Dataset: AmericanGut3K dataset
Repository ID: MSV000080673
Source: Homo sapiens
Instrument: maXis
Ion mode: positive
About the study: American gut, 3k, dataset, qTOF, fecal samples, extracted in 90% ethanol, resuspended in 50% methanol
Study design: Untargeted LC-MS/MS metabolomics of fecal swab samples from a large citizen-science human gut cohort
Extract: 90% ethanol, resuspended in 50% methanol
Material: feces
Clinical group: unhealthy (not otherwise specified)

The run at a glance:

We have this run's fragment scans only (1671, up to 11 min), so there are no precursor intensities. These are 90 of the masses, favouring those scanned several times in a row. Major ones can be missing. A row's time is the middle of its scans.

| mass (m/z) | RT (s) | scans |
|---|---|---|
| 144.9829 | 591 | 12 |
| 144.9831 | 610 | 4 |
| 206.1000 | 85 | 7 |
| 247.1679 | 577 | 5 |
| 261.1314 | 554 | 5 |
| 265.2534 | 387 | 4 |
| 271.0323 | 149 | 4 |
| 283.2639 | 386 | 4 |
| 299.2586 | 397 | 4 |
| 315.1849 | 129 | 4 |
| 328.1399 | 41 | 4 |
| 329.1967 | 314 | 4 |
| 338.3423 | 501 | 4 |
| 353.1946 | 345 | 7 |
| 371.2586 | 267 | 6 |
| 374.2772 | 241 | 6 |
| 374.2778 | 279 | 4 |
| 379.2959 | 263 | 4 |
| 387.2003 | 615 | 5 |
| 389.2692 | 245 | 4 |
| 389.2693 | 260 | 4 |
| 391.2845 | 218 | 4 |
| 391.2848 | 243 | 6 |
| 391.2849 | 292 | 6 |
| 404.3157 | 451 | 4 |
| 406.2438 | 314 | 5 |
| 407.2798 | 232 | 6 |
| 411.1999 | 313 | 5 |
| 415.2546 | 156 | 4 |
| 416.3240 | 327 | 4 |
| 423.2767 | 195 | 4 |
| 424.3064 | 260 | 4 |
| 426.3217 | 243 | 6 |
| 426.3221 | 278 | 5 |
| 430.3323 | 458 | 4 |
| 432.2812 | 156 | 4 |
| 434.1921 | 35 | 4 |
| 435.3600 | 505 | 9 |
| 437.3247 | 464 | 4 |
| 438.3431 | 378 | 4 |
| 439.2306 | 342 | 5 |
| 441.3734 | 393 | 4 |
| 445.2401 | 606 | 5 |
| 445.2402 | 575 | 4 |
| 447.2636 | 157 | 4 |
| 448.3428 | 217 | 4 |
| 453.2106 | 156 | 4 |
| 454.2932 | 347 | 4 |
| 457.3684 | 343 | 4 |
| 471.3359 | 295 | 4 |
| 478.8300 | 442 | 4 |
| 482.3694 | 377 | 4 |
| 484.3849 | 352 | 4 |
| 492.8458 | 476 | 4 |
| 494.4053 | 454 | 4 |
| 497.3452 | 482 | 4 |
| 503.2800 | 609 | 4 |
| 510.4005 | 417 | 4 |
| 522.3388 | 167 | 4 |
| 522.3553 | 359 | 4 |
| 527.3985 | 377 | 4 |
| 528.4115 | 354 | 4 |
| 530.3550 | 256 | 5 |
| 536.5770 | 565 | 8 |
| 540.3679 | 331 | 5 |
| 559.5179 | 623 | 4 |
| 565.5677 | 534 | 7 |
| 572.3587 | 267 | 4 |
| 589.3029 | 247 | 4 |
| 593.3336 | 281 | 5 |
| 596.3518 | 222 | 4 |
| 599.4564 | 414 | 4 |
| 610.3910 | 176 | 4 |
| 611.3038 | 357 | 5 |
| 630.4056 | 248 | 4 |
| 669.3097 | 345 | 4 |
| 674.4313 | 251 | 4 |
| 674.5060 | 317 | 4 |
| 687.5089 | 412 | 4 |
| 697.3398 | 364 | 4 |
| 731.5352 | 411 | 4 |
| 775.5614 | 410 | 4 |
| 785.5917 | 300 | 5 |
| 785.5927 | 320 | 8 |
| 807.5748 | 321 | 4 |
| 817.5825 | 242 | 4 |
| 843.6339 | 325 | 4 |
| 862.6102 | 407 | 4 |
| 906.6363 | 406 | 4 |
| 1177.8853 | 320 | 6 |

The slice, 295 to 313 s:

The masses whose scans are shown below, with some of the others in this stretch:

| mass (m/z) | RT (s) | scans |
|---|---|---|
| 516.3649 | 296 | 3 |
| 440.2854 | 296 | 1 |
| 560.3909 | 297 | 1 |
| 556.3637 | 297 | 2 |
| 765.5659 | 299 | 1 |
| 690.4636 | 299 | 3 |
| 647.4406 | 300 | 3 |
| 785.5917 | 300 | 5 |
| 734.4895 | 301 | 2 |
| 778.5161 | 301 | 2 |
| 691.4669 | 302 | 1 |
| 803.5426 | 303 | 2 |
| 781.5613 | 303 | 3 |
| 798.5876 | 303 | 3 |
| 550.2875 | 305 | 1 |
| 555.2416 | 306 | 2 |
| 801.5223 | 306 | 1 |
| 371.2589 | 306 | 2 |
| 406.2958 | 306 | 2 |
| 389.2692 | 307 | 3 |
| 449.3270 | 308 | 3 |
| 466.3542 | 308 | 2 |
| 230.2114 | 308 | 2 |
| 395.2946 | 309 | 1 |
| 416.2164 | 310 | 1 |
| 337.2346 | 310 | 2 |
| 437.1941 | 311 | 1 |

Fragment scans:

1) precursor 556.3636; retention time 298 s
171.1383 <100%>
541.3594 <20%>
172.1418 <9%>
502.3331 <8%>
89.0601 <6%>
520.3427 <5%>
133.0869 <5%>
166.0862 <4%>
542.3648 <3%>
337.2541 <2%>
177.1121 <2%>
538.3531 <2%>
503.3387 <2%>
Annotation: Composition C33H50NO6+; not identified further. A better scan would help confirm this.
Peak formulas, by exact mass:
  166.0862 = C9H12NO2+
  171.1383 = C10H19O2+
  520.3427 = C33H46NO4+ (loss of 2 H2O)

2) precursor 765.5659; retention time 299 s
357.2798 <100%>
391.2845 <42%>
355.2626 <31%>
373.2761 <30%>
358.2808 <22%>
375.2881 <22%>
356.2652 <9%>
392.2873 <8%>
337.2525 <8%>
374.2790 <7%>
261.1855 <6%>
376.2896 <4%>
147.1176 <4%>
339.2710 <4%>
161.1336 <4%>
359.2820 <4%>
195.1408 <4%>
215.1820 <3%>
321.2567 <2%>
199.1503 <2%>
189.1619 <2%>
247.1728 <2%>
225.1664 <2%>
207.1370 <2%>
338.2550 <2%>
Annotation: Best ion formula, uncertain: C48H77O7+.
Peak formulas, by exact mass:
  261.1855 = C17H25O2+
  337.2525 = C24H33O+
  355.2626 = C24H35O2+
  357.2798 = C24H37O2+
  375.2881 = C24H39O3+
  391.2845 = C24H39O4+

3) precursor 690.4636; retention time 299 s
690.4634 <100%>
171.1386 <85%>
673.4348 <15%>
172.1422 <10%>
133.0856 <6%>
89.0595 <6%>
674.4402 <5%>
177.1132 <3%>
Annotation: Best ion formula, uncertain: C32H68NO14+. A better scan would help confirm this.

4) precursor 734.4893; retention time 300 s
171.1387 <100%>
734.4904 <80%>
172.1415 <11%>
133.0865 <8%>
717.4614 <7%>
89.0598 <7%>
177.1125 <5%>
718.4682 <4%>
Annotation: Best ion formula, uncertain: C34H72NO15+. This ion alone may not settle the call.

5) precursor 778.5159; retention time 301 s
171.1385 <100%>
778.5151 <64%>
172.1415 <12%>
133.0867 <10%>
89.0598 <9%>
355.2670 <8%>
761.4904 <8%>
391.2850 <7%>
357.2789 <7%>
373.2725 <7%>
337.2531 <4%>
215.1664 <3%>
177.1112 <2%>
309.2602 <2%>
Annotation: [M+NH4]+ of C36H72O16, probably CCCCCCCC(=O)OCCOCCOCCOCCOCCOCCOCCOCCOCCOCCOCCOCCOCCOCCO.
Peak formulas, by exact mass:
  89.0598 = C4H9O2+ (*CCOCCO)
  171.1385 = C10H19O2+ (*CCOC(=O)CCCCCCC)
  337.2531 = C24H33O+
  357.2789 = C24H37O2+
  373.2725 = C24H37O3+
  391.2850 = C24H39O4+
  761.4904 = C36H73O16+ (loss of NH3)
  778.5151 = C36H76NO16+ (precursor)
Structure candidates for C36H72O16 [M+NH4]+, most likely first:
  CCCCCCCC(=O)OCCOCCOCCOCCOCCOCCOCCOCCOCCOCCOCCOCCOCCOCCO, p=0.71
  CCCCC(CC)C(=O)OCCOCCOCCOCCOCCOCCOCCOCCOCCOCCOCCOCCOCCOCCO, p=0.04
  not listed, p=0.25

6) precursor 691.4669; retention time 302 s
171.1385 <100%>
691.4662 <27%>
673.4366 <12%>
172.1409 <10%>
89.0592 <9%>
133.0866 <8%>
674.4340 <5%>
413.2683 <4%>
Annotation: [M+NH4]+ of C32H64O14; best candidate, uncertain: CCCCCCCC(=O)OCCOCCOCCOCCOCCOCCOCCOCCOCCOCCOCCOCCO. Class: Fatty Acyls. What was isolated is the M+1 isotope of that ion.

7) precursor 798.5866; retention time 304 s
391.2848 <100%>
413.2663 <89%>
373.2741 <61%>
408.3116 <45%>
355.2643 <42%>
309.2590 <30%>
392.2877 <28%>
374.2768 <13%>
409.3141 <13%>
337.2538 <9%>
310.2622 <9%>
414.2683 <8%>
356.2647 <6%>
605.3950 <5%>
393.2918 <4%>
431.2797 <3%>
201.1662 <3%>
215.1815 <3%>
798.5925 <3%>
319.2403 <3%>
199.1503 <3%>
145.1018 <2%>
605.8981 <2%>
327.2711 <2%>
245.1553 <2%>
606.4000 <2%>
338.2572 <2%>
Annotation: Best ion formula, uncertain: C48H80NO8+. This ion alone may not settle the call.
Peak formulas, by exact mass:
  373.2741 = C24H37O3+
  391.2848 = C24H39O4+
  408.3116 = C24H42NO4+
  413.2663 = C26H37O4+
  798.5925 = C48H80NO8+ (precursor)

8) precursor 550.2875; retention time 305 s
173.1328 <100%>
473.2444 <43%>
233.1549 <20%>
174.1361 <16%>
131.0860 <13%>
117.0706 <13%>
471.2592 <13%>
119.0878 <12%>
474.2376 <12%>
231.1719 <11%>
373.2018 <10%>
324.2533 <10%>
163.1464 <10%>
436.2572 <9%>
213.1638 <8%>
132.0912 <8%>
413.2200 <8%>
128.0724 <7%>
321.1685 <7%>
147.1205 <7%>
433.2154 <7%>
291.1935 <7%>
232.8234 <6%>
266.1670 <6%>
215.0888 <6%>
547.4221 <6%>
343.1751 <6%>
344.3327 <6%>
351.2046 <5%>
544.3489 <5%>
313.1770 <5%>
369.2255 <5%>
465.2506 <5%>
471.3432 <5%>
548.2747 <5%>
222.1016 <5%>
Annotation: Best ion formula, uncertain: C25H44NO12+. A better scan would help confirm this.
Peak formulas, by exact mass:
  117.0706 = C9H9+
  131.0860 = C10H11+
  173.1328 = C13H17+
  213.1638 = C16H21+
  291.1935 = C18H27O3+
  324.2533 = C19H34NO3+
  343.1751 = C17H27O7+
  369.2255 = C20H33O6+
  373.2018 = C22H29O5+
  471.2592 = C24H39O9+ (loss of CH5NO3)

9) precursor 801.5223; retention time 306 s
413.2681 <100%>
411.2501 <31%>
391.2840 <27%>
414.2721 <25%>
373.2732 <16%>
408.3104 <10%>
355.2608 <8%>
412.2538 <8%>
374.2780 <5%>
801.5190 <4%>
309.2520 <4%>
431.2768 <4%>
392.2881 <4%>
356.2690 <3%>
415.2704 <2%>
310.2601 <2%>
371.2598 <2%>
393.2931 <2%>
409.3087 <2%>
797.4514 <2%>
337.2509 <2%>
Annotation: Best ion formula, uncertain: C48H72NaO8+. What was isolated is the M+2 isotope of that ion.

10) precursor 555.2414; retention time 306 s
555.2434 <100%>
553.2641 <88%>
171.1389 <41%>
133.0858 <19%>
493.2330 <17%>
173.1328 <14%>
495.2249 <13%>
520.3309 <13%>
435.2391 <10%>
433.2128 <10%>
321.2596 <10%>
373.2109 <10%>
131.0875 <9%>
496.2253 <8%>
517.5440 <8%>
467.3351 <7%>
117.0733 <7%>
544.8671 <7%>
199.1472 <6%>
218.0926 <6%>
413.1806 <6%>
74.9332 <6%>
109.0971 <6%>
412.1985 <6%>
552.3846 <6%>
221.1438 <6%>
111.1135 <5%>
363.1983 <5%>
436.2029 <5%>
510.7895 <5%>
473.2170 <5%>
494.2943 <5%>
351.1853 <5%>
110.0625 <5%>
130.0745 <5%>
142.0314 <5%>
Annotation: By mass alone: 173.1328 C13H17+.

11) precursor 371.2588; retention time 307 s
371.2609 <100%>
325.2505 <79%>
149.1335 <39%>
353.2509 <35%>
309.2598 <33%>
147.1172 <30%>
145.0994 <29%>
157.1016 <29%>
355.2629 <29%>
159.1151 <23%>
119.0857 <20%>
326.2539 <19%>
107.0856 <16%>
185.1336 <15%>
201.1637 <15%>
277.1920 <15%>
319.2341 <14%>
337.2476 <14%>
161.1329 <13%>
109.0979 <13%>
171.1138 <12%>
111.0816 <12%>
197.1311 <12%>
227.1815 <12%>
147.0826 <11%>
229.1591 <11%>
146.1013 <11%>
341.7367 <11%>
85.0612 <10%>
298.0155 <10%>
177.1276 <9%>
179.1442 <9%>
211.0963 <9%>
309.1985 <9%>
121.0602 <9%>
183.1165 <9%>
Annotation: By mass alone: 161.1329 C12H17+, 157.1016 C12H13+, 147.1172 C11H15+, 119.0857 C9H11+, 107.0856 C8H11+.

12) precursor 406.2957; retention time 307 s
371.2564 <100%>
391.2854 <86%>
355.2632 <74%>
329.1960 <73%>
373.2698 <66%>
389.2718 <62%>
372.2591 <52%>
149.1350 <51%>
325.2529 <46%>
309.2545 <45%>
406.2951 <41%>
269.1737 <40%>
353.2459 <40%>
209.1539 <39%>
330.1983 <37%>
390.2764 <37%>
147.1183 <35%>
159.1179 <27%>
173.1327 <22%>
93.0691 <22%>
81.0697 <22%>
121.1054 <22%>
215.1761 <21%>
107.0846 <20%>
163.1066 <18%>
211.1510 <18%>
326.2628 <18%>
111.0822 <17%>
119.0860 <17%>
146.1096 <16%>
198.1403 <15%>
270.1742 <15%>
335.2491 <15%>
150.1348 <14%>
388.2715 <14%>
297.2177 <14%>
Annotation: Composition C24H40NO4+; not identified further.

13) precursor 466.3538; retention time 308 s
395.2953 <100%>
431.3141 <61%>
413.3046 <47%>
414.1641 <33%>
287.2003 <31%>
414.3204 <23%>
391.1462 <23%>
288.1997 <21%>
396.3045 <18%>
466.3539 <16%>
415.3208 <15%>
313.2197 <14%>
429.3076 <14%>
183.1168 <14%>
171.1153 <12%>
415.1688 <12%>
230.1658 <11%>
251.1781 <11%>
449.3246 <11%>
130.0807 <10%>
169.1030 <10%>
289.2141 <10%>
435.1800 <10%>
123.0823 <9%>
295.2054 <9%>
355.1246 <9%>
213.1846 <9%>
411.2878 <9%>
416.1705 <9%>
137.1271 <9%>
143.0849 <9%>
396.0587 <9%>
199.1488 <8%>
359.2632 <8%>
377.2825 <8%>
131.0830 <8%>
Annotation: Composition C27H48NO5+; not identified further. Class: Steroids and steroid derivatives.
Peak formulas, by exact mass:
  143.0849 = C11H11+
  183.1168 = C14H15+
  213.1846 = C13H25O2+
  230.1658 = C16H22O+•
  251.1781 = C19H23+
  377.2825 = C27H37O+
  395.2953 = C27H39O2+
  413.3046 = C27H41O3+ (loss of 2 H2O + NH3)
  414.3204 = C23H44NO5+ (loss of C4H4)
  431.3141 = C27H43O4+ (loss of H2O + NH3)
  449.3246 = C27H45O5+ (loss of NH3)
  466.3539 = C27H48NO5+ (precursor)

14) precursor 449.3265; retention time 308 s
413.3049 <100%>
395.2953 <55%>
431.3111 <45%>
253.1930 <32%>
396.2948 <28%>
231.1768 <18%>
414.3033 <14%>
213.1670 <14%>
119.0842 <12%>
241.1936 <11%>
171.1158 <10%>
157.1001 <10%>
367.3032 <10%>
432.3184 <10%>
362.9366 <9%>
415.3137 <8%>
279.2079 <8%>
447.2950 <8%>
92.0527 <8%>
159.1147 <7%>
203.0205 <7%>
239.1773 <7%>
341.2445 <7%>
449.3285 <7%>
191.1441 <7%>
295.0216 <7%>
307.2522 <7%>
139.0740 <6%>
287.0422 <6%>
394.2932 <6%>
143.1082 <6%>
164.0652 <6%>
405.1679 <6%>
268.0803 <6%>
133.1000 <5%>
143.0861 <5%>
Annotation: Best ion formula, uncertain: C27H45O5+. A better scan would help confirm this.
Peak formulas, by exact mass:
  143.0861 = C11H11+
  157.1001 = C12H13+
  171.1158 = C13H15+
  241.1936 = C18H25+
  395.2953 = C27H39O2+ (loss of 3 H2O)
  413.3049 = C27H41O3+ (loss of 2 H2O)
  449.3285 = C27H45O5+ (precursor)
Structure candidates for C27H44O5 [M+H]+, most likely first:
  Agigenin, CC1CCC2(OC1)OC1CC3C4CC(O)C5CC(O)C(O)CC5(C)C4CCC3(C)C1C2C, p=0.14
  CC1CCC2(OC1)OC1CC3C4CCC5CC(O)CCC5(C)C4C(O)C(O)C3(C)C1C2C, p=0.10
  Digitogenin, CC1CCC2(OC1)OC1C(O)C3C4CCC5CC(O)C(O)CC5(C)C4CCC3(C)C1C2C, p=0.05
  CC1CCC2(OC1)OC1CC3C4C(O)C(O)C5CC(O)CCC5(C)C4CCC3(C)C1C2C, p=0.04
  CC1CCC2(OC1)OC1CC3C4CCC5CC(O)C(O)CC5(C)C4C(O)CC3(C)C1C2C, p=0.04
  not listed, p=0.63

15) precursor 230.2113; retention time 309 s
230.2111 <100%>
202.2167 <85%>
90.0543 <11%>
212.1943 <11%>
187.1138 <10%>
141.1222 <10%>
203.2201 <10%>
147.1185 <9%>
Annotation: Likely formula C13H27NO2 ([M+H]+, ion C13H28NO2+). A better scan would help confirm this.
Peak formulas, by exact mass:
  90.0543 = C3H8NO2+
  202.2167 = C12H28NO+ (loss of CO)
  230.2111 = C13H28NO2+ (precursor)

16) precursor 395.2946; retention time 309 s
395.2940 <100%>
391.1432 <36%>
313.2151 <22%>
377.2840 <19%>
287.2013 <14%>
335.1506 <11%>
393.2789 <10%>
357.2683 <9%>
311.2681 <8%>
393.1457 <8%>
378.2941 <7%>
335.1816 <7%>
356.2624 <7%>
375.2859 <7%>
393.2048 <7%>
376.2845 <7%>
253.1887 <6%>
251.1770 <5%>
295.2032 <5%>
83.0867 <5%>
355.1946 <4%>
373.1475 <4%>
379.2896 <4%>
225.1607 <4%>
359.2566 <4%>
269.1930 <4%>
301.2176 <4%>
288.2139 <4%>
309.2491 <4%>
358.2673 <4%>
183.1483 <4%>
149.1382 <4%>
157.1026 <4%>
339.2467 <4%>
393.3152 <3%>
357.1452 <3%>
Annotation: Best ion formula, uncertain: C27H39O2+.

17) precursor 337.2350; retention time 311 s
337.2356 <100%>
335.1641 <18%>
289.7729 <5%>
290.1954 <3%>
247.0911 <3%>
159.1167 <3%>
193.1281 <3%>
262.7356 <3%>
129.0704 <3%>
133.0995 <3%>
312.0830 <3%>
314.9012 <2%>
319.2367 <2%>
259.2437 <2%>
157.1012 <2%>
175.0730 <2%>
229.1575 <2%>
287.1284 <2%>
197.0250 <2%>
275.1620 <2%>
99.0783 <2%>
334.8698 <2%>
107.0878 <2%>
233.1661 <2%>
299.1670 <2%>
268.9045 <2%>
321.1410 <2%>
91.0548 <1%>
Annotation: Best ion formula, uncertain: C18H34NaO4+. The call may need more than this one scan.

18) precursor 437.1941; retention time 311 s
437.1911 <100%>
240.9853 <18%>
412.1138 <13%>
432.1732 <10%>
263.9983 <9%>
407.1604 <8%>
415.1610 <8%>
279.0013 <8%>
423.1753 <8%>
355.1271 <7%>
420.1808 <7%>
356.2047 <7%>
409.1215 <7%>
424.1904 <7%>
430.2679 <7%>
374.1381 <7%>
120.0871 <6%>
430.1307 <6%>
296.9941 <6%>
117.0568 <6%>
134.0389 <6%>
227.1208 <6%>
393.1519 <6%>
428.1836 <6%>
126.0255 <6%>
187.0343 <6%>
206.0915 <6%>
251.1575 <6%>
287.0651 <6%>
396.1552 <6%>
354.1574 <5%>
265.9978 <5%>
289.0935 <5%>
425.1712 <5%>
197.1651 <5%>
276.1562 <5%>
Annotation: Best ion formula, uncertain: C24H30NaO6+. A better scan would help confirm this.

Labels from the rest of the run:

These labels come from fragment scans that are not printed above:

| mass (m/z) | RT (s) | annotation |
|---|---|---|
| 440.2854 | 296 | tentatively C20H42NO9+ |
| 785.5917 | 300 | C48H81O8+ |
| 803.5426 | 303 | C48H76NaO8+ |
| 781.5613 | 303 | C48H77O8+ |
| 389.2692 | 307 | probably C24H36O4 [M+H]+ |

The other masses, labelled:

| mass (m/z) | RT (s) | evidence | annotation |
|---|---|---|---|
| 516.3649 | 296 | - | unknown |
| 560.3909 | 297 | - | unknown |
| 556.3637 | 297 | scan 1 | probably C33H50NO6+ |
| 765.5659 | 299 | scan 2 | tentatively C48H77O7+ |
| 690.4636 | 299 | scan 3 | tentatively C32H68NO14+ |
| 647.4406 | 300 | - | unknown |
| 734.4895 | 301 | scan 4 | tentatively C34H72NO15+ |
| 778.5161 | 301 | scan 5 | likely CCCCCCCC(=O)OCCOCCOCCOCCOCCOCCOCCOCCOCCOCCOCCOCCOCCOCCO, C36H72O16 [M+NH4]+, usually a lab contaminant |
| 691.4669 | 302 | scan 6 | perhaps an isotope peak of C32H68NO14+ |
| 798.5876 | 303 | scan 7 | tentatively C48H80NO8+ |
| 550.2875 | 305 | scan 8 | tentatively C25H44NO12+ |
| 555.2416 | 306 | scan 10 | unknown |
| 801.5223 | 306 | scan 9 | perhaps an isotope peak of C48H72NaO8+ |
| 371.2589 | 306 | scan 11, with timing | probably [M+H-H2O]+ of the molecule that gives 389.2692 (C24H36O4) |
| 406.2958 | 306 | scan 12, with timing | probably [M+NH4]+ of the molecule that gives 389.2692 (C24H36O4) |
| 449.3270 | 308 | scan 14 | tentatively C27H45O5+ |
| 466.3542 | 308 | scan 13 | C27H48NO5+ |
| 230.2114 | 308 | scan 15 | probably C13H27NO2 [M+H]+ |
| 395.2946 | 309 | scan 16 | tentatively C27H39O2+ |
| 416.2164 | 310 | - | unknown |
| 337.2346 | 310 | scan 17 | tentatively C18H34NaO4+ |
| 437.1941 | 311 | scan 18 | tentatively C24H30NaO6+ |

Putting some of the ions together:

- At 307 s, 3 masses probably come from one molecule, C24H36O4: 389.2692 [M+H]+, 406.2958 [M+NH4]+ and 371.2589 [M+H-H2O]+.